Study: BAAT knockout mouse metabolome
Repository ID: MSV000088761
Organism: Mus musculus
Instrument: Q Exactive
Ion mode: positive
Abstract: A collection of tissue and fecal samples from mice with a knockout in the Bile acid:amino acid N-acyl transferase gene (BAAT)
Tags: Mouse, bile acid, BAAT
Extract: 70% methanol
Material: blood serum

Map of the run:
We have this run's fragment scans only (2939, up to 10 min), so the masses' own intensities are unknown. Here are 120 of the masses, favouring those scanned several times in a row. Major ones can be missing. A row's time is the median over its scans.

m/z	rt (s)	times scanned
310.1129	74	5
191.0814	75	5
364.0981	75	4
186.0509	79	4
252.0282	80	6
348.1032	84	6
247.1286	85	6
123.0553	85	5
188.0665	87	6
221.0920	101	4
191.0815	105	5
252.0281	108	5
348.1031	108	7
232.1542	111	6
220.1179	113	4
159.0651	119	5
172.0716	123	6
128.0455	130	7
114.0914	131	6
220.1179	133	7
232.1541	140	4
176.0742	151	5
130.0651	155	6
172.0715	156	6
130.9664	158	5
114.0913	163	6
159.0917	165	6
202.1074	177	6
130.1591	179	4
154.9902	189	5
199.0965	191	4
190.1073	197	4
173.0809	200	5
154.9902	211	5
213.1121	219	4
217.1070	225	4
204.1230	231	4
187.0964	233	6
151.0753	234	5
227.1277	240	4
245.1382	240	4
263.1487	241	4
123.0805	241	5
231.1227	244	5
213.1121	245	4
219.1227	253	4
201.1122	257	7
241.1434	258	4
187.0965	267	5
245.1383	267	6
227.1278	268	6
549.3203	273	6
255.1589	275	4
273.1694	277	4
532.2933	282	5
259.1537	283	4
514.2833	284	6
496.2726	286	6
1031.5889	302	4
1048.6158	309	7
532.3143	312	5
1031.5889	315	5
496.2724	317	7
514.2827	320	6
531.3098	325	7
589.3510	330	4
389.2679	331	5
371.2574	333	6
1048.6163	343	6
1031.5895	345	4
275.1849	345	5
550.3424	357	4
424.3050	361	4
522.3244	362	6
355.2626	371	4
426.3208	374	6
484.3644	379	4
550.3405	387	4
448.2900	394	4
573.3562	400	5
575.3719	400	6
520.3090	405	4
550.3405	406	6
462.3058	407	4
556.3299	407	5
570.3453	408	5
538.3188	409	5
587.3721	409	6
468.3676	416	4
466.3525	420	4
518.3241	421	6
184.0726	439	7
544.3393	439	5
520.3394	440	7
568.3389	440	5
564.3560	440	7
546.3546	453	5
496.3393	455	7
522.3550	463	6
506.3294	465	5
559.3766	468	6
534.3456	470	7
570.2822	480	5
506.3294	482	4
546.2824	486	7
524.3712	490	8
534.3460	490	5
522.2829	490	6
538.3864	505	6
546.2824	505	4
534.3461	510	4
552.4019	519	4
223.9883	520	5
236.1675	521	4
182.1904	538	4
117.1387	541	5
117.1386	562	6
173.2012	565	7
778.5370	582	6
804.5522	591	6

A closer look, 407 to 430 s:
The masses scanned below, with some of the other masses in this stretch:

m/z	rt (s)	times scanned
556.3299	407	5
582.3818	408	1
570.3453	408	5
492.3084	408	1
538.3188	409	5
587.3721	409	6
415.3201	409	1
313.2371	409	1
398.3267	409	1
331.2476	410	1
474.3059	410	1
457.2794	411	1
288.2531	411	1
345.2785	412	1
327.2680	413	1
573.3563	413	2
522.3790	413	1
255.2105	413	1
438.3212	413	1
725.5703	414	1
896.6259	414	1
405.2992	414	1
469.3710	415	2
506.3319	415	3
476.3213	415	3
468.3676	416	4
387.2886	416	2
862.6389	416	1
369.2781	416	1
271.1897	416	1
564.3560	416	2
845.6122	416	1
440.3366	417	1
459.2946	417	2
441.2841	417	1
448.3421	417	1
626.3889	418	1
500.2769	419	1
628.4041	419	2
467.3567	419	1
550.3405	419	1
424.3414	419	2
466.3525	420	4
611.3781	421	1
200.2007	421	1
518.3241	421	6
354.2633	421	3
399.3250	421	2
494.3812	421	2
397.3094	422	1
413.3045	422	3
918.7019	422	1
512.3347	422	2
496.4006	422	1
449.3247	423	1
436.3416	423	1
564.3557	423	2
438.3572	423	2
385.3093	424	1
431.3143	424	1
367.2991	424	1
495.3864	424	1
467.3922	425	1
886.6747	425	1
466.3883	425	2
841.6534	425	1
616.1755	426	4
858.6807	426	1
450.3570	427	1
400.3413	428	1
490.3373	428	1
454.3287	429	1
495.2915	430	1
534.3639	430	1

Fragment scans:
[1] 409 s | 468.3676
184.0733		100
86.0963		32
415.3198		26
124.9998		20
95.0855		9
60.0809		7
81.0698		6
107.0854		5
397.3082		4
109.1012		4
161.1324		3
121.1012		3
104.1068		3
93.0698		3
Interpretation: Fragments with one fitting formula: 95.0855 C7H11+, 86.0963 C5H12N+, 81.0698 C6H9+, 60.0809 C3H10N+.

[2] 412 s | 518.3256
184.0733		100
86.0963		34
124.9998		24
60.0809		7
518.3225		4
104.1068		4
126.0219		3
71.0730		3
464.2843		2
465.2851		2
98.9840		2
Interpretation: [M+H]+ of LPC 18:3, C26H48NO7P (rule-based lipid annotation). Double-bond position and branching are not determined.
Peaks:
  518.3225 = precursor
  184.0733 = C5H15NO4P+
  124.9998 = C2H6O4P+
  86.0963 = C5H12N+
  60.0809 = C3H10N+

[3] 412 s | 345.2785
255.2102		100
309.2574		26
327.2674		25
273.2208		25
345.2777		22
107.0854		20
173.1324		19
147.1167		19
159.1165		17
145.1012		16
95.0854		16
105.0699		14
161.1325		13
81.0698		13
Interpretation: Ion formula C23H37O2+; adduct and structure open. (p = 0.99).
Peaks:
  345.2777 = precursor
  327.2674 = C23H35O+ loss of H2O
  309.2574 = C23H33+ loss of 2 H2O
  273.2208 = C19H29O+ loss of C4H8O
  255.2102 = C19H27+ loss of C4H10O2
  173.1324 = C13H17+
  161.1325 = C12H17+
  159.1165 = C12H15+
  147.1167 = C11H15+
  145.1012 = C11H13+
  107.0854 = C8H11+
  105.0699 = C8H9+
  95.0854 = C7H11+
  81.0698 = C6H9+

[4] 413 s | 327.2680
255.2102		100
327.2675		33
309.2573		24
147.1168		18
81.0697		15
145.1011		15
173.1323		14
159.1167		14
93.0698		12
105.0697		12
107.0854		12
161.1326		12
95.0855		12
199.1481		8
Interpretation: Ion formula C23H35O+; adduct and structure open. (p = 1.00). Likely class: Steroids and steroid derivatives.
Peaks:
  327.2675 = precursor
  309.2573 = C23H33+ loss of H2O
  255.2102 = C19H27+ loss of C4H8O
  199.1481 = C15H19+
  173.1323 = C13H17+
  161.1326 = C12H17+
  159.1167 = C12H15+
  147.1168 = C11H15+
  145.1011 = C11H13+
  107.0854 = C8H11+
  105.0697 = C8H9+
  95.0855 = C7H11+
  93.0698 = C7H9+
  81.0697 = C6H9+

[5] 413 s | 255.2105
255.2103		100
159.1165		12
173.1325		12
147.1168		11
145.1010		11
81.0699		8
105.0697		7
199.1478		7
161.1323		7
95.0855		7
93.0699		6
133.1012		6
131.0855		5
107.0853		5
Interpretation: Ion formula C19H27+; adduct and structure open. (p = 1.00). Likely class: Steroids and steroid derivatives.
Peaks:
  255.2103 = precursor
  199.1478 = C15H19+ loss of C4H8
  173.1325 = C13H17+ loss of C6H10
  161.1323 = C12H17+ loss of C7H10
  159.1165 = C12H15+ loss of C7H12
  147.1168 = C11H15+
  145.1010 = C11H13+
  133.1012 = C10H13+
  131.0855 = C10H11+
  107.0853 = C8H11+
  105.0697 = C8H9+
  95.0855 = C7H11+
  93.0699 = C7H9+
  81.0699 = C6H9+

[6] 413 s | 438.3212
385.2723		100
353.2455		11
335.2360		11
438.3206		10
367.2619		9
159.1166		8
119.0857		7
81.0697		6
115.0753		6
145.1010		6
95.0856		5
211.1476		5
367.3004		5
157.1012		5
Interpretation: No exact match. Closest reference: 3-Dehydrocholic acid, CC(CCC(=O)O)C1CCC2C3C(O)CC4CC(=O)CCC4(C)C3CC(O)C12C ([M+NH4]+ 424.3057), shifted by +14.0157 (+CH2). Ion C25H44NO5+, neutral C25H40O5. Suggests one more CH2 (methylated form or homolog). The scaffold is a hypothesis.
Peaks:
  438.3206 = precursor
  385.2723 = C25H37O3+ loss of 2 H2O + NH3
  367.2619 = C25H35O2+
  335.2360 = C24H31O+
  211.1476 = C16H19+
  159.1166 = C12H15+
  157.1012 = C12H13+
  145.1010 = C11H13+
  119.0857 = C9H11+
  95.0856 = C7H11+
  81.0697 = C6H9+

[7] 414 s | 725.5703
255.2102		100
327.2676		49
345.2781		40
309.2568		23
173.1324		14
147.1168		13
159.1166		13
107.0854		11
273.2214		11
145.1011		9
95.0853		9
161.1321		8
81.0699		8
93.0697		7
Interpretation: Ion formula probably C46H77O6+. (p = 0.88). Likely class: Steroids and steroid derivatives.
Peaks:
  345.2781 = C23H37O2+
  327.2676 = C23H35O+
  309.2568 = C23H33+
  273.2214 = C19H29O+
  255.2102 = C19H27+
  173.1324 = C13H17+
  161.1321 = C12H17+
  159.1166 = C12H15+
  147.1168 = C11H15+
  145.1011 = C11H13+
  107.0854 = C8H11+
  95.0853 = C7H11+
  93.0697 = C7H9+
  81.0699 = C6H9+

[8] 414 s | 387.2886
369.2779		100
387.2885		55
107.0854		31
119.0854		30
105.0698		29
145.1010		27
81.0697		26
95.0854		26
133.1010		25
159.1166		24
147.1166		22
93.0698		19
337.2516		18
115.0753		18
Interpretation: Ion formula C25H39O3+; adduct and structure open. (p = 1.00). Likely class: Steroids and steroid derivatives.
Peaks:
  387.2885 = precursor
  369.2779 = C25H37O2+ loss of H2O
  337.2516 = C24H33O+
  159.1166 = C12H15+
  147.1166 = C11H15+
  145.1010 = C11H13+
  133.1010 = C10H13+
  119.0854 = C9H11+
  115.0753 = C6H11O2+
  107.0854 = C8H11+
  105.0698 = C8H9+
  95.0854 = C7H11+
  93.0698 = C7H9+
  81.0697 = C6H9+

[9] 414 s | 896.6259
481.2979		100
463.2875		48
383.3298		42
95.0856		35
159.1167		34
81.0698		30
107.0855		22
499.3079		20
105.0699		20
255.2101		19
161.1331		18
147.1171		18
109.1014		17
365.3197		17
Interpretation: Fragments with one fitting formula: 159.1167 C12H15+, 147.1171 C11H15+, 109.1014 C8H13+, 107.0855 C8H11+, 105.0699 C8H9+, 95.0856 C7H11+, 81.0698 C6H9+.

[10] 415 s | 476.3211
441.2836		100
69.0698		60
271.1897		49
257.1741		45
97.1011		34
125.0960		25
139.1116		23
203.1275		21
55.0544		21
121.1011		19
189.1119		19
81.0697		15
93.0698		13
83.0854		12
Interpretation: Likely formula C24H42O8 ([M+NH4]+, ion C24H46NO8+). (p = 1.00). Likely class: Fatty Acyls.
Chance of each structure for C24H42O8 [M+NH4]+:
  CC(C)(COC(=O)CCCCCCCCC(=O)O)COC(=O)CCCCCCCC(=O)O (in silico) 17%
  10-[4-(9-carboxynonanoyloxy)butoxy]-10-oxodecanoic acid, O=C(O)CCCCCCCCC(=O)OCCCCOC(=O)CCCCCCCCC(=O)O 4%
  none of these 79%
Peaks:
  441.2836 = C24H41O7+ loss of H2O + NH3
  271.1897 = C15H27O4+
  257.1741 = C14H25O4+
  203.1275 = C10H19O4+
  189.1119 = C9H17O4+
  139.1116 = C9H15O+
  125.0960 = C8H13O+
  121.1011 = C9H13+
  97.1011 = C7H13+
  93.0698 = C7H9+
  83.0854 = C6H11+
  81.0697 = C6H9+
  69.0698 = C5H9+
  55.0544 = C4H7+

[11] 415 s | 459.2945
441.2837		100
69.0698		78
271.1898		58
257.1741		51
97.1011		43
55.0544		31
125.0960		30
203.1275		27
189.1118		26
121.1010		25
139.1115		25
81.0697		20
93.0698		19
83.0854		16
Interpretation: Comes out with scan 10, and together they fit one molecule, C24H42O8, as [M+NH4]+ there and [M+H]+ here. That would make the ion C24H43O8+.
Chance of each structure for C24H42O8 [M+H]+:
  CC(C)(COC(=O)CCCCCCCCC(=O)O)COC(=O)CCCCCCCC(=O)O (in silico) 20%
  none of these 80%
Peaks:
  441.2837 = C24H41O7+ loss of H2O
  271.1898 = C15H27O4+
  257.1741 = C14H25O4+
  203.1275 = C10H19O4+
  189.1118 = C9H17O4+
  139.1115 = C9H15O+
  125.0960 = C8H13O+
  121.1010 = C9H13+
  97.1011 = C7H13+
  93.0698 = C7H9+
  83.0854 = C6H11+
  81.0697 = C6H9+
  69.0698 = C5H9+
  55.0544 = C4H7+

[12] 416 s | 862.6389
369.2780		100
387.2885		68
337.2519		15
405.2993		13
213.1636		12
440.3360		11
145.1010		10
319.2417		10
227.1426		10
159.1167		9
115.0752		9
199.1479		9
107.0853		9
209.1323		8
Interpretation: [2M+NH4]+ of C25H42O5; a weak lead is Cholic Acid, Methyl Ester, COC(=O)CCC(C)C1CCC2C3C(O)CC4CC(O)CCC4(C)C3CC(O)C12C or something close to it. This ion alone may not settle the call. (p = 0.61).
Peaks:
  440.3360 = C25H46NO5+
  405.2993 = C25H41O4+
  387.2885 = C25H39O3+
  369.2780 = C25H37O2+
  337.2519 = C24H33O+
  319.2417 = C24H31+
  227.1426 = C16H19O+
  213.1636 = C16H21+
  209.1323 = C16H17+
  199.1479 = C15H19+
  159.1167 = C12H15+
  145.1010 = C11H13+
  115.0752 = C6H11O2+
  107.0853 = C8H11+

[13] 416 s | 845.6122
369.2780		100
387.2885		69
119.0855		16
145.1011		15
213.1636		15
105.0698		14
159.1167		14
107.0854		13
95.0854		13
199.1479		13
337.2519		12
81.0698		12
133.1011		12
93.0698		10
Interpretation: Appears at about the same time as scan 12, and together they fit one molecule, C25H42O5, as [2M+NH4]+ there and [2M+H]+ here. So this ion is probably C50H85O10+.
Peaks:
  387.2885 = C25H39O3+
  369.2780 = C25H37O2+
  337.2519 = C24H33O+
  213.1636 = C16H21+
  199.1479 = C15H19+
  159.1167 = C12H15+
  145.1011 = C11H13+
  133.1011 = C10H13+
  119.0855 = C9H11+
  107.0854 = C8H11+
  105.0698 = C8H9+
  95.0854 = C7H11+
  93.0698 = C7H9+
  81.0698 = C6H9+

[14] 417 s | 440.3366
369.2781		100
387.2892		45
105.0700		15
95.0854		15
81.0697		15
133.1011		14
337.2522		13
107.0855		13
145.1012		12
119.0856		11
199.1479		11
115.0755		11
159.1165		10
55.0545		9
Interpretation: Appears at about the same time as scan 12, and together they fit one molecule, C25H42O5, as [2M+NH4]+ there and [M+NH4]+ here. [M+NH4]+ of C25H42O5: Cholic Acid, Methyl Ester, COC(=O)CCC(C)C1CCC2C3C(O)CC4CC(O)CCC4(C)C3CC(O)C12C, or an isomer much like it. (p = 0.92). Likely class: Steroids and steroid derivatives.
Chance of each structure for C25H42O5 [M+NH4]+:
  Cholic Acid, Methyl Ester, COC(=O)CCC(C)C1CCC2C3C(O)CC4CC(O)CCC4(C)C3CC(O)C12C 27%
  CC(CC(C)C1CCC2C3C(O)CC4CC(O)CCC4(C)C3CC(O)C12C)C(=O)O 6%
  COC(=O)CCC(C)C1CC(O)C2C3C(O)CC4CC(O)CCC4(C)C3CCC12C 3%
  none of these 64%
Peaks:
  387.2892 = C25H39O3+ loss of 2 H2O + NH3
  369.2781 = C25H37O2+
  337.2522 = C24H33O+
  199.1479 = C15H19+
  159.1165 = C12H15+
  145.1012 = C11H13+
  133.1011 = C10H13+
  119.0856 = C9H11+
  115.0755 = C6H11O2+
  107.0855 = C8H11+
  105.0700 = C8H9+
  95.0854 = C7H11+
  81.0697 = C6H9+
  55.0545 = C4H7+

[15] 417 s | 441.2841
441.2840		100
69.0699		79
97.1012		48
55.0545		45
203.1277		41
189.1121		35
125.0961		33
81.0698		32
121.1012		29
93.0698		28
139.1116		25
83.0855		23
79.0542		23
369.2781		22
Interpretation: Appears at about the same time as scan 10, and together they fit one molecule, C24H42O8, as [M+NH4]+ there and [M+H-H2O]+ here. The ion is then C24H41O7+.
Peaks:
  441.2840 = precursor
  203.1277 = C10H19O4+
  189.1121 = C9H17O4+
  139.1116 = C9H15O+
  125.0961 = C8H13O+
  121.1012 = C9H13+
  97.1012 = C7H13+
  93.0698 = C7H9+
  83.0855 = C6H11+
  81.0698 = C6H9+
  79.0542 = C6H7+
  69.0699 = C5H9+
  55.0545 = C4H7+

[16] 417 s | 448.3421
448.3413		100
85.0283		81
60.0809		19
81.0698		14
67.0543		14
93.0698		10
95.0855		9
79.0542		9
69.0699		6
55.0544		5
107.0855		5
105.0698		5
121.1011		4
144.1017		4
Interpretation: Ion formula probably C27H46NO4+. This ion alone may not settle the call. (p = 0.77).
Peaks:
  448.3413 = precursor
  144.1017 = C7H14NO2+
  121.1011 = C9H13+
  107.0855 = C8H11+
  105.0698 = C8H9+
  95.0855 = C7H11+
  93.0698 = C7H9+
  85.0283 = C4H5O2+
  81.0698 = C6H9+
  79.0542 = C6H7+
  69.0699 = C5H9+
  67.0543 = C5H7+
  60.0809 = C3H10N+
  55.0544 = C4H7+

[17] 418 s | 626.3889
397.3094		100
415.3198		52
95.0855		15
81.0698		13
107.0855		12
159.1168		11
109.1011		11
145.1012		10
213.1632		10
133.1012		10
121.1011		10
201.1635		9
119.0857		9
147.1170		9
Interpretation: Likely formula C33H52O10 ([M+NH4]+, ion C33H56NO10+). (p = 0.94). Likely class: Steroids and steroid derivatives.
Peaks:
  415.3198 = C27H43O3+
  397.3094 = C27H41O2+
  213.1632 = C16H21+
  201.1635 = C15H21+
  159.1168 = C12H15+
  147.1170 = C11H15+
  145.1012 = C11H13+
  133.1012 = C10H13+
  121.1011 = C9H13+
  119.0857 = C9H11+
  109.1011 = C8H13+
  107.0855 = C8H11+
  95.0855 = C7H11+
  81.0698 = C6H9+

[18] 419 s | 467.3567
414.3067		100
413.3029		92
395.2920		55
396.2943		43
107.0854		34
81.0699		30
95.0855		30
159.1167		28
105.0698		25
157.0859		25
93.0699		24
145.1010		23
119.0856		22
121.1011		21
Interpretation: Ion formula probably C27H48NO5+. The selected precursor is its M+1 isotope peak. (p = 0.70)

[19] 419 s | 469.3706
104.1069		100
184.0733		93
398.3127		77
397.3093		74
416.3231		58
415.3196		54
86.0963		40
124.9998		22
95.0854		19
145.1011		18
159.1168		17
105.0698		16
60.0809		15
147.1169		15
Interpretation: Fragments with one fitting formula: 159.1168 C12H15+, 147.1169 C11H15+, 145.1011 C11H13+, 105.0698 C8H9+, 104.1069 C5H14NO+, 95.0854 C7H11+, 86.0963 C5H12N+, 60.0809 C3H10N+. Commonly read as 104.1069 (choline), though other structures fit.

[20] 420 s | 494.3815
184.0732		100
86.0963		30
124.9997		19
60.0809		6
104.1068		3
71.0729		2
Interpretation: Tentative formulas, best first: C27H53NNaO5+ 0.11. Fragments with one fitting formula: 86.0963 C5H12N+, 60.0809 C3H10N+.

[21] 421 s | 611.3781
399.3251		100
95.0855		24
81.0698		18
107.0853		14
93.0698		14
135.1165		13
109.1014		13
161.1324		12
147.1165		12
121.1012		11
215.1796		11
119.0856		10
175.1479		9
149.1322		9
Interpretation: Ion formula C33H55O10+; adduct and structure open. (p = 0.98).
Peaks:
  399.3251 = C27H43O2+
  215.1796 = C16H23+
  175.1479 = C13H19+
  161.1324 = C12H17+
  149.1322 = C11H17+
  147.1165 = C11H15+
  135.1165 = C10H15+
  121.1012 = C9H13+
  119.0856 = C9H11+
  109.1014 = C8H13+
  107.0853 = C8H11+
  95.0855 = C7H11+
  93.0698 = C7H9+
  81.0698 = C6H9+

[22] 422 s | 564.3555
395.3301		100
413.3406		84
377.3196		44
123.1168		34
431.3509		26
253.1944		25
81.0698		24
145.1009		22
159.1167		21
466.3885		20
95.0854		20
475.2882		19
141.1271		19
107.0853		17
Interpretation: Ion formula C28H54NO8S+; adduct and structure open. (p = 0.94). Likely class: Steroids and steroid derivatives.
Peaks:
  475.2882 = C28H43O4S+
  466.3885 = C28H52NO4+ loss of H2O4S
  253.1944 = C19H25+
  159.1167 = C12H15+
  145.1009 = C11H13+
  141.1271 = C9H17O+
  123.1168 = C9H15+
  107.0853 = C8H11+
  95.0854 = C7H11+
  81.0698 = C6H9+

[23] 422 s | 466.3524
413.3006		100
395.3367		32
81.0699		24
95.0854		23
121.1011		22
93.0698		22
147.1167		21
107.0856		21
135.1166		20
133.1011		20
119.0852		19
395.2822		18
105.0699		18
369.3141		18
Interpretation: Likely formula C27H44O5 ([M+NH4]+, ion C27H48NO5+). (p = 0.94). Likely class: Steroids and steroid derivatives.
Peaks:
  369.3141 = C26H41O+
  147.1167 = C11H15+
  135.1166 = C10H15+
  133.1011 = C10H13+
  121.1011 = C9H13+
  119.0852 = C9H11+
  107.0856 = C8H11+
  105.0699 = C8H9+
  95.0854 = C7H11+
  93.0698 = C7H9+
  81.0699 = C6H9+

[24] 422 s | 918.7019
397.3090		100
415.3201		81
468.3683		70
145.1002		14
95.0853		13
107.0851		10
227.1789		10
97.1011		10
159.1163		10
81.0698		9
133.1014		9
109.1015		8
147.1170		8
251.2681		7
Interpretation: Ion formula probably C54H96NO10+. (p = 0.89). Likely class: Steroids and steroid derivatives. This ion alone may not settle the call.
Peaks:
  468.3683 = C27H50NO5+
  415.3201 = C27H43O3+
  397.3090 = C27H41O2+
  227.1789 = C17H23+
  159.1163 = C12H15+
  147.1170 = C11H15+
  145.1002 = C11H13+
  133.1014 = C10H13+
  109.1015 = C8H13+
  107.0851 = C8H11+
  97.1011 = C7H13+
  95.0853 = C7H11+
  81.0698 = C6H9+

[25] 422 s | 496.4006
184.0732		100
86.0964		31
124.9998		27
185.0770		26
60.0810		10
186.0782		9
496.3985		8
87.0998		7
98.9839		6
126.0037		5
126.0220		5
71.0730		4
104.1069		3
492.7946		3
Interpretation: Fragments with one fitting formula: 86.0964 C5H12N+, 60.0810 C3H10N+.

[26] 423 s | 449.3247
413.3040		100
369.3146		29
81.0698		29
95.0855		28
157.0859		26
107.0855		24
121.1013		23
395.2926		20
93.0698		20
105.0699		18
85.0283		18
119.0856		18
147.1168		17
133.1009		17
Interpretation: Elutes with scan 23, and together they fit one molecule, C27H44O5, as [M+NH4]+ there and [M+H]+ here. The ion is then C27H45O5+.
Peaks:
  413.3040 = C27H41O3+ loss of 2 H2O
  157.0859 = C8H13O3+
  147.1168 = C11H15+
  133.1009 = C10H13+
  121.1013 = C9H13+
  119.0856 = C9H11+
  107.0855 = C8H11+
  105.0699 = C8H9+
  95.0855 = C7H11+
  93.0698 = C7H9+
  81.0698 = C6H9+

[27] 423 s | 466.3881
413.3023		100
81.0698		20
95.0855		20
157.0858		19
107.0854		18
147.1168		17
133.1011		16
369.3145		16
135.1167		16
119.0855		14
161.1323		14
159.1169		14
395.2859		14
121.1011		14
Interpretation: Ion formula C28H52NO4+; adduct and structure open. (p = 0.97). Likely class: Steroids and steroid derivatives. This scan alone may not settle the call.
Peaks:
  369.3145 = C26H41O+
  161.1323 = C12H17+
  159.1169 = C12H15+
  157.0858 = C8H13O3+
  147.1168 = C11H15+
  135.1167 = C10H15+
  133.1011 = C10H13+
  121.1011 = C9H13+
  119.0855 = C9H11+
  107.0854 = C8H11+
  95.0855 = C7H11+
  81.0698 = C6H9+

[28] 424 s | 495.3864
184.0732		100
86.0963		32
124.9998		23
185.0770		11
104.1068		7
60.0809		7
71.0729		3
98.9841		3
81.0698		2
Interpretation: Fragments with one fitting formula: 104.1068 C5H14NO+, 86.0963 C5H12N+, 60.0809 C3H10N+.

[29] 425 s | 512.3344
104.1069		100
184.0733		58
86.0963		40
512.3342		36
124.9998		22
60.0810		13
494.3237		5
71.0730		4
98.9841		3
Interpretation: Tentatively the lipid LPC 16:0;O (C24H50NO8P, [M+H]+). (p = 0.98).
Peaks:
  512.3342 = precursor
  494.3237 = C24H49NO7P+ loss of H2O
  184.0733 = C5H15NO4P+
  124.9998 = C2H6O4P+
  104.1069 = C5H14NO+
  86.0963 = C5H12N+
  60.0810 = C3H10N+

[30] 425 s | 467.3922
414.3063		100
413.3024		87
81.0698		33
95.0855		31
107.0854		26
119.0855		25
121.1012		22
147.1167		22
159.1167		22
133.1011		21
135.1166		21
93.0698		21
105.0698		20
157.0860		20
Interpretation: Likely formula C28H48O4 ([M+NH4]+, ion C28H52NO4+). The selected precursor is its M+1 isotope peak. (p = 0.71)

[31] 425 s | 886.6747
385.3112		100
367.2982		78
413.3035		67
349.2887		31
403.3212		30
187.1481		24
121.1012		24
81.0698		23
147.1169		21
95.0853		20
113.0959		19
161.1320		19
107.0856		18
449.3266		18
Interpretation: Fragments with one fitting formula: 161.1320 C12H17+, 147.1169 C11H15+, 121.1012 C9H13+, 113.0959 C7H13O+, 107.0856 C8H11+, 95.0853 C7H11+, 81.0698 C6H9+.

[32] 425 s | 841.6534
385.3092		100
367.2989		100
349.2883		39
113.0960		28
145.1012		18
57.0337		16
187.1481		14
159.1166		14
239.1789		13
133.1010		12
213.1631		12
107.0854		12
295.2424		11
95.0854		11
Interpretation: Ion formula C52H89O8+; adduct and structure open. (p = 0.94). Likely class: Steroids and steroid derivatives.
Peaks:
  385.3092 = C26H41O2+
  367.2989 = C26H39O+
  349.2883 = C26H37+
  295.2424 = C22H31+
  239.1789 = C18H23+
  213.1631 = C16H21+
  187.1481 = C14H19+
  159.1166 = C12H15+
  145.1012 = C11H13+
  133.1010 = C10H13+
  113.0960 = C7H13O+
  107.0854 = C8H11+
  95.0854 = C7H11+
  57.0337 = C3H5O+

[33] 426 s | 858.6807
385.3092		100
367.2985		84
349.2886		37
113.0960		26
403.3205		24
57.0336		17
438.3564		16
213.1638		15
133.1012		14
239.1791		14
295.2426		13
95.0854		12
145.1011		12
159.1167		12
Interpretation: [2M+NH4]+ of C26H44O4; a weak lead is CCC(=O)CCC(C)C1CCC2C3C(O)CC4CC(O)CCC4(C)C3CC(O)C12C or something close to it. This ion alone may not settle the call. (p = 0.50).
Peaks:
  438.3564 = C26H48NO4+
  403.3205 = C26H43O3+
  385.3092 = C26H41O2+
  367.2985 = C26H39O+
  349.2886 = C26H37+
  295.2426 = C22H31+
  239.1791 = C18H23+
  213.1638 = C16H21+
  159.1167 = C12H15+
  145.1011 = C11H13+
  133.1012 = C10H13+
  113.0960 = C7H13O+
  95.0854 = C7H11+
  57.0336 = C3H5O+

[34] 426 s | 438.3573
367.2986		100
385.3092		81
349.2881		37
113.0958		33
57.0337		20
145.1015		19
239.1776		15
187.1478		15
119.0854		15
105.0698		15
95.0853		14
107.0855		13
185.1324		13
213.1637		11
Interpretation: Comes out with scan 33, and the two masses fit one molecule, C26H44O4, as [2M+NH4]+ there and [M+NH4]+ here. That would make the ion C26H48NO4+.
Peaks:
  385.3092 = C26H41O2+ loss of 2 H2O + NH3
  367.2986 = C26H39O+
  349.2881 = C26H37+
  213.1637 = C16H21+
  187.1478 = C14H19+
  185.1324 = C14H17+
  145.1015 = C11H13+
  119.0854 = C9H11+
  113.0958 = C7H13O+
  107.0855 = C8H11+
  105.0698 = C8H9+
  95.0853 = C7H11+
  57.0337 = C3H5O+

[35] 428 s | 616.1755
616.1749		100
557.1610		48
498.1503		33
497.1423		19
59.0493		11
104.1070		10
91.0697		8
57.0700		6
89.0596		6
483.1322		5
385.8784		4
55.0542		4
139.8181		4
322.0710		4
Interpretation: Fragments with one fitting formula: 104.1070 C5H14NO+, 89.0596 C4H9O2+, 59.0493 C3H7O+, 57.0700 C4H9+, 55.0542 C4H7+. Commonly read as 104.1070 (choline), though other structures fit.

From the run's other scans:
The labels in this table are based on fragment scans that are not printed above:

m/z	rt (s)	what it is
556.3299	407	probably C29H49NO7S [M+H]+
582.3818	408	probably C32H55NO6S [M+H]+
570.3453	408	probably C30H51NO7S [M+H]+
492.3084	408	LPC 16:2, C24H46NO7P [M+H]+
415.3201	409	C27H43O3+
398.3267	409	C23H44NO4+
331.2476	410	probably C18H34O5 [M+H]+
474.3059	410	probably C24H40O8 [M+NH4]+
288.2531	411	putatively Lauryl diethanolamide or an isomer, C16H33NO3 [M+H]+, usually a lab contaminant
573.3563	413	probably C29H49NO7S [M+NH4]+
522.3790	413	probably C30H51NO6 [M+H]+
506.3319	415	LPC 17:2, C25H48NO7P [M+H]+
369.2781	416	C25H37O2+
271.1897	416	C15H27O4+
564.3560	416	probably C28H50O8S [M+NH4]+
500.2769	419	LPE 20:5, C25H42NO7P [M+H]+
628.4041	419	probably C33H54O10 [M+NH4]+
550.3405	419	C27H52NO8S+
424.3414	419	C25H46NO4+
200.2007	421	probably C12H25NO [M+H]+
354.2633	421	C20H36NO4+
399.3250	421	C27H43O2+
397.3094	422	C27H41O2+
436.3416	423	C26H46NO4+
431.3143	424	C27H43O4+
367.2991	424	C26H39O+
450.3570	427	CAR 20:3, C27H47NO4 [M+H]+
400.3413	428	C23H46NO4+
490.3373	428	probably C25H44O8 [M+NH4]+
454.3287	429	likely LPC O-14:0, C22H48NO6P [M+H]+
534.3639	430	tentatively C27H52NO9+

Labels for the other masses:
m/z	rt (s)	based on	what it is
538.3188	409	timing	probably [M+H-H2O]+ of the molecule that gives 556.3299 (C29H49NO7S)
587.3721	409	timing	probably [M+NH4]+ of the molecule that gives 570.3453 (C30H51NO7S)
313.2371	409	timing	probably [M+H-H2O]+ of the molecule that gives 331.2476 (C18H34O5)
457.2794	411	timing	probably [M+H]+ of the molecule that gives 474.3059 (C24H40O8)
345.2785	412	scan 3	C23H37O2+
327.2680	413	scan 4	C23H35O+
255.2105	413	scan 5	C19H27+
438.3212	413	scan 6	probably C25H40O5 [M+NH4]+
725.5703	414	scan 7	tentatively C46H77O6+
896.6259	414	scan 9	no label
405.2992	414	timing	probably [M+H-H2O]+ of the molecule that gives 440.3366 (Cholic Acid, Methyl Ester or an isomer)
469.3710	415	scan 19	no label
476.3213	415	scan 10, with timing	probably [M+NH4]+ of the molecule that gives 459.2946 (C24H42O8)
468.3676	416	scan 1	no label
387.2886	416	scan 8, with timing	probably [M+H-2H2O]+ of the molecule that gives 440.3366 (Cholic Acid, Methyl Ester or an isomer)
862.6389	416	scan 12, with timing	probably [2M+NH4]+ of the molecule that gives 440.3366 (Cholic Acid, Methyl Ester or an isomer)
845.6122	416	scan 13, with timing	probably [2M+H]+ of the molecule that gives 440.3366 (Cholic Acid, Methyl Ester or an isomer)
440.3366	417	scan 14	Cholic Acid, Methyl Ester or an isomer, C25H42O5 [M+NH4]+
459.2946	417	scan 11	probably C24H42O8 [M+H]+
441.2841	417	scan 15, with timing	probably [M+H-H2O]+ of the molecule that gives 459.2946 (C24H42O8)
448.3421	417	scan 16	tentatively C27H46NO4+
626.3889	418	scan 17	probably C33H52O10 [M+NH4]+
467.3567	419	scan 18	perhaps an isotope peak of C27H48NO5+
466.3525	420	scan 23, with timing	probably [M+NH4]+ of the molecule that gives 449.3247 (C27H44O5)
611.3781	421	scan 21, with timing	probably [M+H]+ of the molecule that gives 628.4041 (C33H54O10)
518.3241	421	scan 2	LPC 18:3, C26H48NO7P [M+H]+
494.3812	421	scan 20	no label
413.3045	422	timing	probably [M+H-2H2O]+ of the molecule that gives 449.3247 (C27H44O5)
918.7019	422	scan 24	tentatively C54H96NO10+
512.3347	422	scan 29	tentatively LPC 16:0;O, C24H50NO8P [M+H]+
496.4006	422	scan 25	no label
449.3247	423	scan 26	probably C27H44O5 [M+H]+
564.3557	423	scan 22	C28H54NO8S+
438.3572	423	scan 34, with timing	probably [M+NH4]+ of the molecule that gives 858.6807 (C26H44O4)
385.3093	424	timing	probably [M+H-2H2O]+ of the molecule that gives 858.6807 (C26H44O4)
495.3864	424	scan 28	no label
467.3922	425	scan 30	perhaps an isotope peak of C28H52NO4+
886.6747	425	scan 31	no label
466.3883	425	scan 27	probably C28H52NO4+
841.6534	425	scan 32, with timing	probably [2M+H]+ of the molecule that gives 858.6807 (C26H44O4)
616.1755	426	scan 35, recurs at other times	no label (perhaps background, or a peak's tail)
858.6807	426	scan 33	tentatively CCC(=O)CCC(C)C1CCC2C3C(O)CC4CC(O)CCC4(C)C3CC(O)C12C or an isomer, C26H44O4 [2M+NH4]+
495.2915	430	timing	probably [M+Na]+ of the molecule that gives 490.3373 (C25H44O8)

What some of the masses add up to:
- At 407 s, 2 masses probably come from one molecule, C29H49NO7S: 556.3299 [M+H]+ and 538.3188 [M+H-H2O]+.
- At 408 s, 2 masses probably come from one molecule, C30H51NO7S: 570.3453 [M+H]+ and 587.3721 [M+NH4]+.
- At 410 s, 2 masses probably come from one molecule, C18H34O5: 331.2476 [M+H]+ and 313.2371 [M+H-H2O]+.
- At 410 s, 2 masses probably come from one molecule, C24H40O8: 474.3059 [M+NH4]+ and 457.2794 [M+H]+.
- At 417 s, 5 masses probably come from one molecule, Cholic Acid, Methyl Ester or an isomer (C25H42O5): 440.3366 [M+NH4]+, 405.2992 [M+H-H2O]+, 387.2886 [M+H-2H2O]+, 845.6122 [2M+H]+ and 862.6389 [2M+NH4]+.
- At 417 s, 3 masses probably come from one molecule, C24H42O8: 459.2946 [M+H]+, 476.3213 [M+NH4]+ and 441.2841 [M+H-H2O]+.
- At 419 s, 2 masses probably come from one molecule, C33H54O10: 628.4041 [M+NH4]+ and 611.3781 [M+H]+.
- At 423 s, 3 masses probably come from one molecule, C27H44O5: 449.3247 [M+H]+, 466.3525 [M+NH4]+ and 413.3045 [M+H-2H2O]+.
- At 426 s, 4 masses probably come from one molecule, tentatively CCC(=O)CCC(C)C1CCC2C3C(O)CC4CC(O)CCC4(C)C3CC(O)C12C or an isomer (C26H44O4): 858.6807 [2M+NH4]+, 438.3572 [M+NH4]+, 385.3093 [M+H-2H2O]+ and 841.6534 [2M+H]+.
- At 428 s, 2 masses probably come from one molecule, C25H44O8: 490.3373 [M+NH4]+ and 495.2915 [M+Na]+.